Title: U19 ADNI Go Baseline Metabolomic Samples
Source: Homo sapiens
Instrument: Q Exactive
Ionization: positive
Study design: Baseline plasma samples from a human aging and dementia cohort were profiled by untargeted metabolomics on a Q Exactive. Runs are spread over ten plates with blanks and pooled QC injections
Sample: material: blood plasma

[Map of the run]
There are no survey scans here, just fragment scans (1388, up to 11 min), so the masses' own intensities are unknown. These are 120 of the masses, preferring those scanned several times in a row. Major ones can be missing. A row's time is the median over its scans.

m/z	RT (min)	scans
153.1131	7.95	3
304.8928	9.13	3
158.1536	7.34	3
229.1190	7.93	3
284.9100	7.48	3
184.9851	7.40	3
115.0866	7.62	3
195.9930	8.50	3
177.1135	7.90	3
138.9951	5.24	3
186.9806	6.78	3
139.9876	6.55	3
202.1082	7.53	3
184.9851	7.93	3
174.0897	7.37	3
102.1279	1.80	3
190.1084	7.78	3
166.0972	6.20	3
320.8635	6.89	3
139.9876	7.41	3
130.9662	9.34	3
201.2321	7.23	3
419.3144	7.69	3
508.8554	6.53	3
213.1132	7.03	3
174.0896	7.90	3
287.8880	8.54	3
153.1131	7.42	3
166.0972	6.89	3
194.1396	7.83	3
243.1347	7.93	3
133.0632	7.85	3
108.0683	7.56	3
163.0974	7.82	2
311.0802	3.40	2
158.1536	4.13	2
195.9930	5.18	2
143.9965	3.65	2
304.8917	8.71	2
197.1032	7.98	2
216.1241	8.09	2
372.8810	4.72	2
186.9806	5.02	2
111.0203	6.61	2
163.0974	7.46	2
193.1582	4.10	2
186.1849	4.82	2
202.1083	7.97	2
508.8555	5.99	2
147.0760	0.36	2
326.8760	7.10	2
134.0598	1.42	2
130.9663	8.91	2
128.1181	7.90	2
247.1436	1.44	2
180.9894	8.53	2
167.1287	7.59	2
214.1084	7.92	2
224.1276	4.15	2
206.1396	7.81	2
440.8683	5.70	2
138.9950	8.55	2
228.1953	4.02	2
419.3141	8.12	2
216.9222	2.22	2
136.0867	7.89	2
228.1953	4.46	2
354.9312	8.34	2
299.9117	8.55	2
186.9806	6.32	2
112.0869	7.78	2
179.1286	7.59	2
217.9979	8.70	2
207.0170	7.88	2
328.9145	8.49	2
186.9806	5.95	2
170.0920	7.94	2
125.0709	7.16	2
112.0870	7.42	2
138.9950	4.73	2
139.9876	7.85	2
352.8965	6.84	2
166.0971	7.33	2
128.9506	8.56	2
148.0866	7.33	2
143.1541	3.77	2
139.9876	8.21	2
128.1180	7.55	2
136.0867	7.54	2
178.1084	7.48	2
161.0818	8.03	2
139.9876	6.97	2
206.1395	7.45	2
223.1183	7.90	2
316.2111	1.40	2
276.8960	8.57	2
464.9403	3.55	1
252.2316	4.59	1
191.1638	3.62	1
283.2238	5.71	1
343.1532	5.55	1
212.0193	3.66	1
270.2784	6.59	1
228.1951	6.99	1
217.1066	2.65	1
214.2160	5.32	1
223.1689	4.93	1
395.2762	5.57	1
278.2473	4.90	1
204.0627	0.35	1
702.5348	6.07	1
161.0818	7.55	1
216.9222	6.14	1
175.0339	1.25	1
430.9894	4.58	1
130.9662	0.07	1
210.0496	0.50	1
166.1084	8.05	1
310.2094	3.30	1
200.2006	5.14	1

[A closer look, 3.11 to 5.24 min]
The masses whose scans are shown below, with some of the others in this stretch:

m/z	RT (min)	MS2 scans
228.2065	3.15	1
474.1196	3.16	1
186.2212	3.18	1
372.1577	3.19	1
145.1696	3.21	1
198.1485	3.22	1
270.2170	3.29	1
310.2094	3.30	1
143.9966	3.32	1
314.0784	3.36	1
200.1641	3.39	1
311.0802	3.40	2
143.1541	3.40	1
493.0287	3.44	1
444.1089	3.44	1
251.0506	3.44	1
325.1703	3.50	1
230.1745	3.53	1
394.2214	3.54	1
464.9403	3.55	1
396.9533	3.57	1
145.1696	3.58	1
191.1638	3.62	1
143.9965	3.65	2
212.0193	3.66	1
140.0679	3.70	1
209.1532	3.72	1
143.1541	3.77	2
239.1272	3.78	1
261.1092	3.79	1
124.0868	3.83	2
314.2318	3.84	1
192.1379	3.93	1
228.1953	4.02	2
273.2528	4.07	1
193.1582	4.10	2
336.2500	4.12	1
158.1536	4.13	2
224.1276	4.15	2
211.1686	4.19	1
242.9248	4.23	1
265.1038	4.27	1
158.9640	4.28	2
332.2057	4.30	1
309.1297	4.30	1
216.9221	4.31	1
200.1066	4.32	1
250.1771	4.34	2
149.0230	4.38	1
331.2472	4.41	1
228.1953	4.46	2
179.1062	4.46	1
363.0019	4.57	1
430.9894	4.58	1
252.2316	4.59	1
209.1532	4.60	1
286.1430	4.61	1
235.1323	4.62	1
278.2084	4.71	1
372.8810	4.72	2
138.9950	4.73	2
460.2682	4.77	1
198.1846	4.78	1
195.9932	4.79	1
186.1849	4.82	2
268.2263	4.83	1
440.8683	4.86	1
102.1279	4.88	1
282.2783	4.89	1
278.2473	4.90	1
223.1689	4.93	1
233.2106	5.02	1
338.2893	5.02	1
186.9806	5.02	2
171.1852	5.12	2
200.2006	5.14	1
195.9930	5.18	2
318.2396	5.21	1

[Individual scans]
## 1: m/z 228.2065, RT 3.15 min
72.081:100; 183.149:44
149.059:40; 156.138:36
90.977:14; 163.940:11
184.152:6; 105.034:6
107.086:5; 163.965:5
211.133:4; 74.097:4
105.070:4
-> The ion is C12H26N3O+.
Peak formulas, by exact mass: m/z 183.149 C10H19N2O+ | m/z 156.138 C9H18NO+ | m/z 107.086 C8H11+ | m/z 105.070 C8H9+ | m/z 105.034 C7H5O+ | m/z 74.097 C4H12N+ | m/z 72.081 C4H10N+

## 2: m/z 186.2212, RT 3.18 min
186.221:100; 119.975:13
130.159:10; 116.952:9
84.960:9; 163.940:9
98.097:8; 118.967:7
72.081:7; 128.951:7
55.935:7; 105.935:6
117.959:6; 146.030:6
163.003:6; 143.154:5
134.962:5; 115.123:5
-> Ion formula probably C12H28N+.

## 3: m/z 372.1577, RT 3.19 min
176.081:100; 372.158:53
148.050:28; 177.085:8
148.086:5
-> C19H22ClN5O, seen as [M+H]+; assigned to Trazodone, O=c1n(CCCN2CCN(c3cccc(Cl)c3)CC2)nc2ccccn12. Class: Diazinanes.
Peak formulas, by exact mass: m/z 372.158 precursor | m/z 176.081 C9H10N3O+ from *CCCn1nc2ccccn2c1=O | m/z 148.086 C8H10N3+ | m/z 148.050 C7H6N3O+ from *Cn1nc2ccccn2c1=O
Possible structures for C19H22ClN5O [M+H]+ (probability): Trazodone, O=c1n(CCCN2CCN(c3cccc(Cl)c3)CC2)nc2ccccn12, p=1.00 | not listed, p=0.00

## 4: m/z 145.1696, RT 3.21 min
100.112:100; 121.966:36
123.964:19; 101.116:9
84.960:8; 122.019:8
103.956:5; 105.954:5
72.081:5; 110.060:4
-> C8H21N2+; most likely C8H20N2 as [M+H]+. No structure assigned. Class: Organonitrogen compounds.
Peak formulas, by exact mass: m/z 100.112 C6H14N+ | m/z 72.081 C4H10N+
Possible structures for C8H20N2 [M+H]+ (probability): N,N'-diethylbutane-1,4-diamine, CCNCCCCNCC, p=0.28 | not listed, p=0.72

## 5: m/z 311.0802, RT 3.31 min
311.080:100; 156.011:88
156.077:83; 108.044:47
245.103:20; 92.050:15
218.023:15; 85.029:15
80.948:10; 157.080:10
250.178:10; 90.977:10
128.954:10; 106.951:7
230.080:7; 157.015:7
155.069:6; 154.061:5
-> Formula C12H14N4O4S, ion [M+H]+. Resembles Sulfadimethoxine (COc1cc(NS(=O)(=O)c2ccc(N)cc2)nc(OC)n1) but not peak for peak; possibly an isomer. The isomer Sulfadoxine (COc1ncnc(NS(=O)(=O)c2ccc(N)cc2)c1OC) fits about as well.
Peak formulas, by exact mass: m/z 311.080 precursor | m/z 245.103 C12H13N4O2+ | m/z 218.023 C6H8N3O4S+ | m/z 156.077 C6H10N3O2+ | m/z 156.011 C6H6NO2S+ | m/z 154.061 C6H8N3O2+ | m/z 108.044 C6H6NO+ | m/z 92.050 C6H6N+

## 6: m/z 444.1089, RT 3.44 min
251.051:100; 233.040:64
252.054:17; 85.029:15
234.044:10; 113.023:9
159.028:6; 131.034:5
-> Ion formula probably C19H20F2NO9+.
Peak formulas, by exact mass: m/z 159.028 C6H7O5+ | m/z 131.034 C5H7O4+ | m/z 113.023 C5H5O3+ | m/z 85.029 C4H5O2+
Possible structures for C19H16F2O9 [M+NH4]+ (probability): O=C(O)c1cc(-c2ccc(F)cc2F)ccc1OC1OC(C(=O)O)C(O)C(O)C1O, p=0.24 | O=C(OC1OC(C(=O)O)C(O)C(O)C1O)c1cc(-c2ccc(F)cc2F)ccc1O, p=0.07 | not listed, p=0.69

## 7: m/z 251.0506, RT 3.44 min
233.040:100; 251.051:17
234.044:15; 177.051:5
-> C13H9F2O3+; most likely C13H8F2O3 as [M+H]+. No structure assigned.
Peak formulas, by exact mass: m/z 251.051 precursor | m/z 233.040 C13H7F2O2+ | m/z 177.051 C11H7F2+
Possible structures for C13H8F2O3 [M+H]+ (probability): diflunisal, O=C(O)c1cc(-c2ccc(F)cc2F)ccc1O, p=0.38 | not listed, p=0.62

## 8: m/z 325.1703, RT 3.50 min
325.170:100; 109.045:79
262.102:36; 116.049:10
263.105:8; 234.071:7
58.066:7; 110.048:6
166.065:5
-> [M+H]+, C20H21FN2O, CN(C)CCCC1(c2ccc(F)cc2)OCc2cc(C#N)ccc21, Citalopram [level 2]. Belongs to Benzene and substituted derivatives.
Peak formulas, by exact mass: m/z 325.170 precursor | m/z 262.102 C18H13FN+ | m/z 166.065 C12H8N+ | m/z 116.049 C8H6N+ | m/z 109.045 C7H6F+ fluorobenzyl | m/z 58.066 C3H8N+ dimethyliminium

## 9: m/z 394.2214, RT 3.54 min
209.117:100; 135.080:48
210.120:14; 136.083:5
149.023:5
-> C21H28O6, seen as [M+NH4]+; assigned to Bisphenol A bis(2,3-dihydroxypropyl) ether, CC(C)(c1ccc(OCC(O)CO)cc1)c1ccc(OCC(O)CO)cc1. Class: Benzene and substituted derivatives.
Peak formulas, by exact mass: m/z 209.117 C12H17O3+ from *C(C)(C)c1ccc(OCC(O)CO)cc1 | m/z 149.023 C8H5O3+ | m/z 135.080 C9H11O+
Possible structures for C21H28O6 [M+NH4]+ (probability): Bisphenol A bis(2,3-dihydroxypropyl) ether, CC(C)(c1ccc(OCC(O)CO)cc1)c1ccc(OCC(O)CO)cc1, p=0.90 | not listed, p=0.10

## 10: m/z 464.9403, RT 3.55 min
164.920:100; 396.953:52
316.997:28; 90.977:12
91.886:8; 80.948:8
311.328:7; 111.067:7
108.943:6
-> Likely inorganic or metal-containing ion.

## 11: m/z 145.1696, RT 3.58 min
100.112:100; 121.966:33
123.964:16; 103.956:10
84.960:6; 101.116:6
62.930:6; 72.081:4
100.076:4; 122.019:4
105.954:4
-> C8H21N2+; most likely C8H20N2 as [M+H]+. No structure assigned. Class: Organonitrogen compounds.
Peak formulas, by exact mass: m/z 100.112 C6H14N+ | m/z 72.081 C4H10N+
Possible structures for C8H20N2 [M+H]+ (probability): N,N'-diethylbutane-1,4-diamine, CCNCCCCNCC, p=0.28 | not listed, p=0.72

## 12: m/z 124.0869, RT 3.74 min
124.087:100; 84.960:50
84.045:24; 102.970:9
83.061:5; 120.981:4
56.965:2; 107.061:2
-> Ion formula probably C6H10N3+. The call may need more than this one scan.

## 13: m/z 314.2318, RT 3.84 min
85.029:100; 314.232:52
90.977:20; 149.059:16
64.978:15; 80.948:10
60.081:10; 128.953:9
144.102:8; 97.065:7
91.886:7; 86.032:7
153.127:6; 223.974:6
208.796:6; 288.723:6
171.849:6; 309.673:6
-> The ion is C17H32NO4+. Class: Fatty Acyls. This scan alone may not settle the call.
Peak formulas, by exact mass: m/z 314.232 precursor | m/z 153.127 C10H17O+ | m/z 149.059 C9H9O2+ | m/z 144.102 C7H14NO2+ | m/z 97.065 C6H9O+ | m/z 85.029 C4H5O2+ | m/z 60.081 C3H10N+

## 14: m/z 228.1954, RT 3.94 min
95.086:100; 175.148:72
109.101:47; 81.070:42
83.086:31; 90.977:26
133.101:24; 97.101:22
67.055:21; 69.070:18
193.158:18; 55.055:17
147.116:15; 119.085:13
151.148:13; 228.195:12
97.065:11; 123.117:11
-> The ion is C13H26NO2+.
Peak formulas, by exact mass: m/z 228.195 precursor | m/z 193.158 C13H21O+ | m/z 175.148 C13H19+ | m/z 151.148 C11H19+ | m/z 147.116 C11H15+ | m/z 133.101 C10H13+ | m/z 123.117 C9H15+ | m/z 119.085 C9H11+ | m/z 109.101 C8H13+ | m/z 97.101 C7H13+ | m/z 97.065 C6H9O+ | m/z 95.086 C7H11+ | m/z 83.086 C6H11+ | m/z 81.070 C6H9+ | m/z 69.070 C5H9+ | m/z 67.055 C5H7+ | m/z 55.055 C4H7+

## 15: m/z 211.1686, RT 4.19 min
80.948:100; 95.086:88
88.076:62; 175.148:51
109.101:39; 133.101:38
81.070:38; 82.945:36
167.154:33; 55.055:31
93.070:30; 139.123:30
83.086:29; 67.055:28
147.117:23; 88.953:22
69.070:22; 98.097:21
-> C13H23O2+; most likely C13H22O2 as [M+H]+. No structure assigned.
Peak formulas, by exact mass: m/z 175.148 C13H19+ | m/z 147.117 C11H15+ | m/z 133.101 C10H13+ | m/z 109.101 C8H13+ | m/z 95.086 C7H11+ | m/z 93.070 C7H9+ | m/z 83.086 C6H11+ | m/z 81.070 C6H9+ | m/z 69.070 C5H9+ | m/z 67.055 C5H7+ | m/z 55.055 C4H7+

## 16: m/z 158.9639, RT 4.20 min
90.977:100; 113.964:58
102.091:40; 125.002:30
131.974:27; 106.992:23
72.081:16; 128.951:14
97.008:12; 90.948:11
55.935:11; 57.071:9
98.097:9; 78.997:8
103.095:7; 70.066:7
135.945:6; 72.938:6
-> Likely salt cluster ion. This scan alone may not settle the call.

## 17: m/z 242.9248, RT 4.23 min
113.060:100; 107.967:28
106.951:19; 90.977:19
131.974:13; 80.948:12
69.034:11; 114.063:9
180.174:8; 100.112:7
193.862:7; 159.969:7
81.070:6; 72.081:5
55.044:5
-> Not annotated.

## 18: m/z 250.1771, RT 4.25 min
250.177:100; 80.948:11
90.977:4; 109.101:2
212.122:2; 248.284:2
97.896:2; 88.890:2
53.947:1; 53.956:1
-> The ion is C13H25NNaO2+. This ion alone may not settle the call.

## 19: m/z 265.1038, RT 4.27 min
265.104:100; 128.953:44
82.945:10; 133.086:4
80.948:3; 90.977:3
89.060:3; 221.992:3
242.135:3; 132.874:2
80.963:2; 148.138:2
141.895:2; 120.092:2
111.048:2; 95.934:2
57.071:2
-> Likely inorganic or metal-containing ion.

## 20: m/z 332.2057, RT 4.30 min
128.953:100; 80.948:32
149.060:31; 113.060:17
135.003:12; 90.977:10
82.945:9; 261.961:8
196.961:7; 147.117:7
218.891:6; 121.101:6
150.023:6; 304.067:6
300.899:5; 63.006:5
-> Fragments with one fitting formula: 147.117 C11H15+, 121.101 C9H13+, 113.060 C6H9O2+.

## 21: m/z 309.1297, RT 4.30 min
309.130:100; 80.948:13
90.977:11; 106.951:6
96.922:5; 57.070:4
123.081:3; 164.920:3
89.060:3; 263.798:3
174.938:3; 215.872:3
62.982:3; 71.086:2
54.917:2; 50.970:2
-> Ion formula probably C14H22NaO6+. This ion alone may not settle the call.

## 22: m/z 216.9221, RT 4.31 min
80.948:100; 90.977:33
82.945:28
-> Reads as salt cluster ion (C2O2ClF3Na3+).

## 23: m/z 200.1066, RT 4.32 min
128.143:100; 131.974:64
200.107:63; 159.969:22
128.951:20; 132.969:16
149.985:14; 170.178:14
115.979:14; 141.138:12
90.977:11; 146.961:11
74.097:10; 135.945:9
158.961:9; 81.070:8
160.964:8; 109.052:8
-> Ion formula probably C13H14NO+. This ion alone may not settle the call. Some main peaks are unassigned, so the spectrum may be mixed.

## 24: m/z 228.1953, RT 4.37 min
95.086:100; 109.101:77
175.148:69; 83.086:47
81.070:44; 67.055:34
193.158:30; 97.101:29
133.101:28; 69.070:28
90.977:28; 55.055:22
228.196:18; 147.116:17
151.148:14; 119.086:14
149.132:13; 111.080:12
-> The ion is C13H26NO2+. Class: Fatty Acyls.
Peak formulas, by exact mass: m/z 228.196 precursor | m/z 193.158 C13H21O+ | m/z 175.148 C13H19+ | m/z 151.148 C11H19+ | m/z 149.132 C11H17+ | m/z 147.116 C11H15+ | m/z 133.101 C10H13+ | m/z 119.086 C9H11+ | m/z 111.080 C7H11O+ | m/z 109.101 C8H13+ | m/z 97.101 C7H13+ | m/z 95.086 C7H11+ | m/z 83.086 C6H11+ | m/z 81.070 C6H9+ | m/z 69.070 C5H9+ | m/z 67.055 C5H7+ | m/z 55.055 C4H7+

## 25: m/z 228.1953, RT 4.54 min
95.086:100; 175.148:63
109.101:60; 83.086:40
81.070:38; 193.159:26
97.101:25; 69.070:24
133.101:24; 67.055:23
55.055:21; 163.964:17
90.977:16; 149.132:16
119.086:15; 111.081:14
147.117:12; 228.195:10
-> The ion is C13H26NO2+. Class: Fatty Acyls.
Peak formulas, by exact mass: m/z 228.195 precursor | m/z 193.159 C13H21O+ | m/z 175.148 C13H19+ | m/z 149.132 C11H17+ | m/z 147.117 C11H15+ | m/z 133.101 C10H13+ | m/z 119.086 C9H11+ | m/z 111.081 C7H11O+ | m/z 109.101 C8H13+ | m/z 97.101 C7H13+ | m/z 95.086 C7H11+ | m/z 83.086 C6H11+ | m/z 81.070 C6H9+ | m/z 69.070 C5H9+ | m/z 67.055 C5H7+ | m/z 55.055 C4H7+

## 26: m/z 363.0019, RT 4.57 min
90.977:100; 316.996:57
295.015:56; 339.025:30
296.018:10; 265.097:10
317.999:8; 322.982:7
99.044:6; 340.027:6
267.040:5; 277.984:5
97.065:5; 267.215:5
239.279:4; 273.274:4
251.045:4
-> Neutral losses: CH2O2 to 316.996. Fragments with one fitting formula: 99.044 C5H7O2+.

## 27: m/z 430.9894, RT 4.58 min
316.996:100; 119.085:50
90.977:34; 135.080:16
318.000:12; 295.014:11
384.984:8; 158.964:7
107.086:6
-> Ranked ion formulas (unconfirmed): C9H12N4O12PS+, score 0.15. Fragments with one fitting formula: 135.080 C9H11O+, 119.085 C9H11+, 107.086 C8H11+.

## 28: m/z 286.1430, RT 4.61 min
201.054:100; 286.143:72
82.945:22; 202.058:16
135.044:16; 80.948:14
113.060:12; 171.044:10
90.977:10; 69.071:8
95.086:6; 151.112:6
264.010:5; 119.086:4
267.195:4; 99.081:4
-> The ion is C17H20NO3+. Class: Benzodioxoles.
Peak formulas, by exact mass: m/z 286.143 precursor | m/z 201.054 C12H9O3+ | m/z 171.044 C11H7O2+ | m/z 151.112 C10H15O+ | m/z 135.044 C8H7O2+ | m/z 119.086 C9H11+ | m/z 113.060 C6H9O2+ | m/z 99.081 C6H11O+ | m/z 95.086 C7H11+ | m/z 69.071 C5H9+

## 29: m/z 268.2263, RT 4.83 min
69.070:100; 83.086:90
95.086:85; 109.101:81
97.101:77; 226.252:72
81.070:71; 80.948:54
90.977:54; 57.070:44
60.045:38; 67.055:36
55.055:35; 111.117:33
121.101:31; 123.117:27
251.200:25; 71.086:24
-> The ion is C16H30NO2+.
Peak formulas, by exact mass: m/z 251.200 C16H27O2+ | m/z 123.117 C9H15+ | m/z 121.101 C9H13+ | m/z 111.117 C8H15+ | m/z 109.101 C8H13+ | m/z 97.101 C7H13+ | m/z 95.086 C7H11+ | m/z 83.086 C6H11+ | m/z 81.070 C6H9+ | m/z 71.086 C5H11+ | m/z 69.070 C5H9+ | m/z 67.055 C5H7+ | m/z 60.045 C2H6NO+ | m/z 57.070 C4H9+ | m/z 55.055 C4H7+

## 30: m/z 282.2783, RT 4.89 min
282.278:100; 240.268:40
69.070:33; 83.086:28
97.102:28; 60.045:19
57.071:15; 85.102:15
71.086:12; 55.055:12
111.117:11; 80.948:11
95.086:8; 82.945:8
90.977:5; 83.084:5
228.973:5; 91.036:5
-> The ion is C18H36NO+.
Peak formulas, by exact mass: m/z 282.278 precursor | m/z 240.268 C16H34N+ | m/z 111.117 C8H15+ | m/z 97.102 C7H13+ | m/z 95.086 C7H11+ | m/z 85.102 C6H13+ | m/z 83.086 C6H11+ | m/z 71.086 C5H11+ | m/z 69.070 C5H9+ | m/z 60.045 C2H6NO+ | m/z 57.071 C4H9+ | m/z 55.055 C4H7+
Possible structures (probability): CCCCCCC=CCCCCCCCCNC(C)=O as [M+H]+ (in silico), p=0.08 | N-[(2S,3R)-3-hydroxyhexadecan-2-yl]acetamide, CCCCCCCCCCCCCC(O)C(C)NC(C)=O as [M+H-H2O]+, p=0.04 | not listed, p=0.88

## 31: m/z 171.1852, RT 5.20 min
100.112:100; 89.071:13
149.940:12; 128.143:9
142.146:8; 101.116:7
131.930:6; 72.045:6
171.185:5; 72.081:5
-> C10H23N2+; most likely C10H22N2 as [M+H]+. No structure assigned.
Peak formulas, by exact mass: m/z 171.185 precursor | m/z 128.143 C8H18N+ | m/z 100.112 C6H14N+ | m/z 72.081 C4H10N+

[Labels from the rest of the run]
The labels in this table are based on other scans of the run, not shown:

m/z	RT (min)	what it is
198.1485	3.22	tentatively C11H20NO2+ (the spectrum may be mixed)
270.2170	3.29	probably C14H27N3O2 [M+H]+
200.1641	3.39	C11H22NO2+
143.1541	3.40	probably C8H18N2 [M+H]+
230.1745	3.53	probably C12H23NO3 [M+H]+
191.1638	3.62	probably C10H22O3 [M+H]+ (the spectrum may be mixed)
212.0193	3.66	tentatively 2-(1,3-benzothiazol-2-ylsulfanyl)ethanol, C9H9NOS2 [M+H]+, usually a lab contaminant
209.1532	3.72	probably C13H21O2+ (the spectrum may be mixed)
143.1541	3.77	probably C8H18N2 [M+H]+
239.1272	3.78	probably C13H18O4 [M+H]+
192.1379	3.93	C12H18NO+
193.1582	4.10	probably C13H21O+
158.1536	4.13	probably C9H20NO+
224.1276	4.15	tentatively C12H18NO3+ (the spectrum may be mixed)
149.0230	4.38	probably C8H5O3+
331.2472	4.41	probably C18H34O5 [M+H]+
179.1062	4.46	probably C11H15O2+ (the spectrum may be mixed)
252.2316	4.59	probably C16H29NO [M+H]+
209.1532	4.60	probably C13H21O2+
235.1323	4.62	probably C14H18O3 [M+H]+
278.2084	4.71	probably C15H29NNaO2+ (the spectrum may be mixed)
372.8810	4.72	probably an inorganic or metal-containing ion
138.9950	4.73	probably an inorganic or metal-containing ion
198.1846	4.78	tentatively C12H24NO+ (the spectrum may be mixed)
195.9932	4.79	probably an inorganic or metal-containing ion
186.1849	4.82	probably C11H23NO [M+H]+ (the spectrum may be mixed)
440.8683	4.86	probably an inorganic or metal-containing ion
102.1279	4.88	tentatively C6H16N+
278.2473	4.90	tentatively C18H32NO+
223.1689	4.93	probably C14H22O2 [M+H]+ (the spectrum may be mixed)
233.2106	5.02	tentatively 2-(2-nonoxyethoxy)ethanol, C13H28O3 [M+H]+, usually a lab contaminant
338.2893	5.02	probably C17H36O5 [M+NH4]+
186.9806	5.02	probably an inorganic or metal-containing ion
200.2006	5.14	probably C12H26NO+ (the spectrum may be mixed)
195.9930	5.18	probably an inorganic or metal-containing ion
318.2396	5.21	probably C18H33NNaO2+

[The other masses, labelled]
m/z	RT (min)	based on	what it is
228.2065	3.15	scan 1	C12H26N3O+
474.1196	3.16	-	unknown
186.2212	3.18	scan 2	tentatively C12H28N+
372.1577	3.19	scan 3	Trazodone, C19H22ClN5O [M+H]+
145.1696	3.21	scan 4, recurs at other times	probably C8H20N2 [M+H]+ (perhaps background, or a peak's tail)
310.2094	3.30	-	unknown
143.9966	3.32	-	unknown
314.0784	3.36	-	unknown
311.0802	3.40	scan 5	tentatively Sulfadimethoxine or an isomer, C12H14N4O4S [M+H]+, often an added standard
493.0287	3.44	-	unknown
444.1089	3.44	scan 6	tentatively C19H20F2NO9+
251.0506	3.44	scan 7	probably C13H8F2O3 [M+H]+
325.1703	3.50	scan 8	putatively Citalopram, C20H21FN2O [M+H]+
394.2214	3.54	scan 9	Bisphenol A bis(2,3-dihydroxypropyl) ether, C21H28O6 [M+NH4]+, usually a lab contaminant
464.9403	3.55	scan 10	probably an inorganic or metal-containing ion
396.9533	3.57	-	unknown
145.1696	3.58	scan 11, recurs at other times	probably C8H20N2 [M+H]+ (perhaps background, or a peak's tail)
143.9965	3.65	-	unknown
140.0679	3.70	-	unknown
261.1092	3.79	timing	probably [M+Na]+ of the molecule that gives 239.1272 (C13H18O4)
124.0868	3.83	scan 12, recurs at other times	tentatively C6H10N3+ (perhaps background, or a peak's tail)
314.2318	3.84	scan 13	probably C17H32NO4+
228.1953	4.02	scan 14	C13H26NO2+
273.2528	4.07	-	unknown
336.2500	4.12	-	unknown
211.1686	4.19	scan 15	probably C13H22O2 [M+H]+
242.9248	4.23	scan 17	unknown
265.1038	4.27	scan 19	probably an inorganic or metal-containing ion
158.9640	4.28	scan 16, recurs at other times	probably a salt cluster ion (perhaps background, or a peak's tail)
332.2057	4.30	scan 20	unknown
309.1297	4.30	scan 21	tentatively C14H22NaO6+
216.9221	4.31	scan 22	probably a salt cluster ion
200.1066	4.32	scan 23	tentatively C13H14NO+ (the spectrum may be mixed)
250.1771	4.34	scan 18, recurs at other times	probably C13H25NNaO2+ (perhaps background, or a peak's tail)
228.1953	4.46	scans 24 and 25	C13H26NO2+
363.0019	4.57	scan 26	unknown
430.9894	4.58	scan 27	unknown
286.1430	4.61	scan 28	C17H20NO3+
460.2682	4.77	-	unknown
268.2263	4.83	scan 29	C16H30NO2+
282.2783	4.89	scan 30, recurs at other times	C18H36NO+ (perhaps background, or a peak's tail)
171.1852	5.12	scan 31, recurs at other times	probably C10H22N2 [M+H]+ (perhaps background, or a peak's tail)

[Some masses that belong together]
- At 3.78 min, 2 masses probably come from one molecule, C13H18O4: 239.1272 [M+H]+ and 261.1092 [M+Na]+.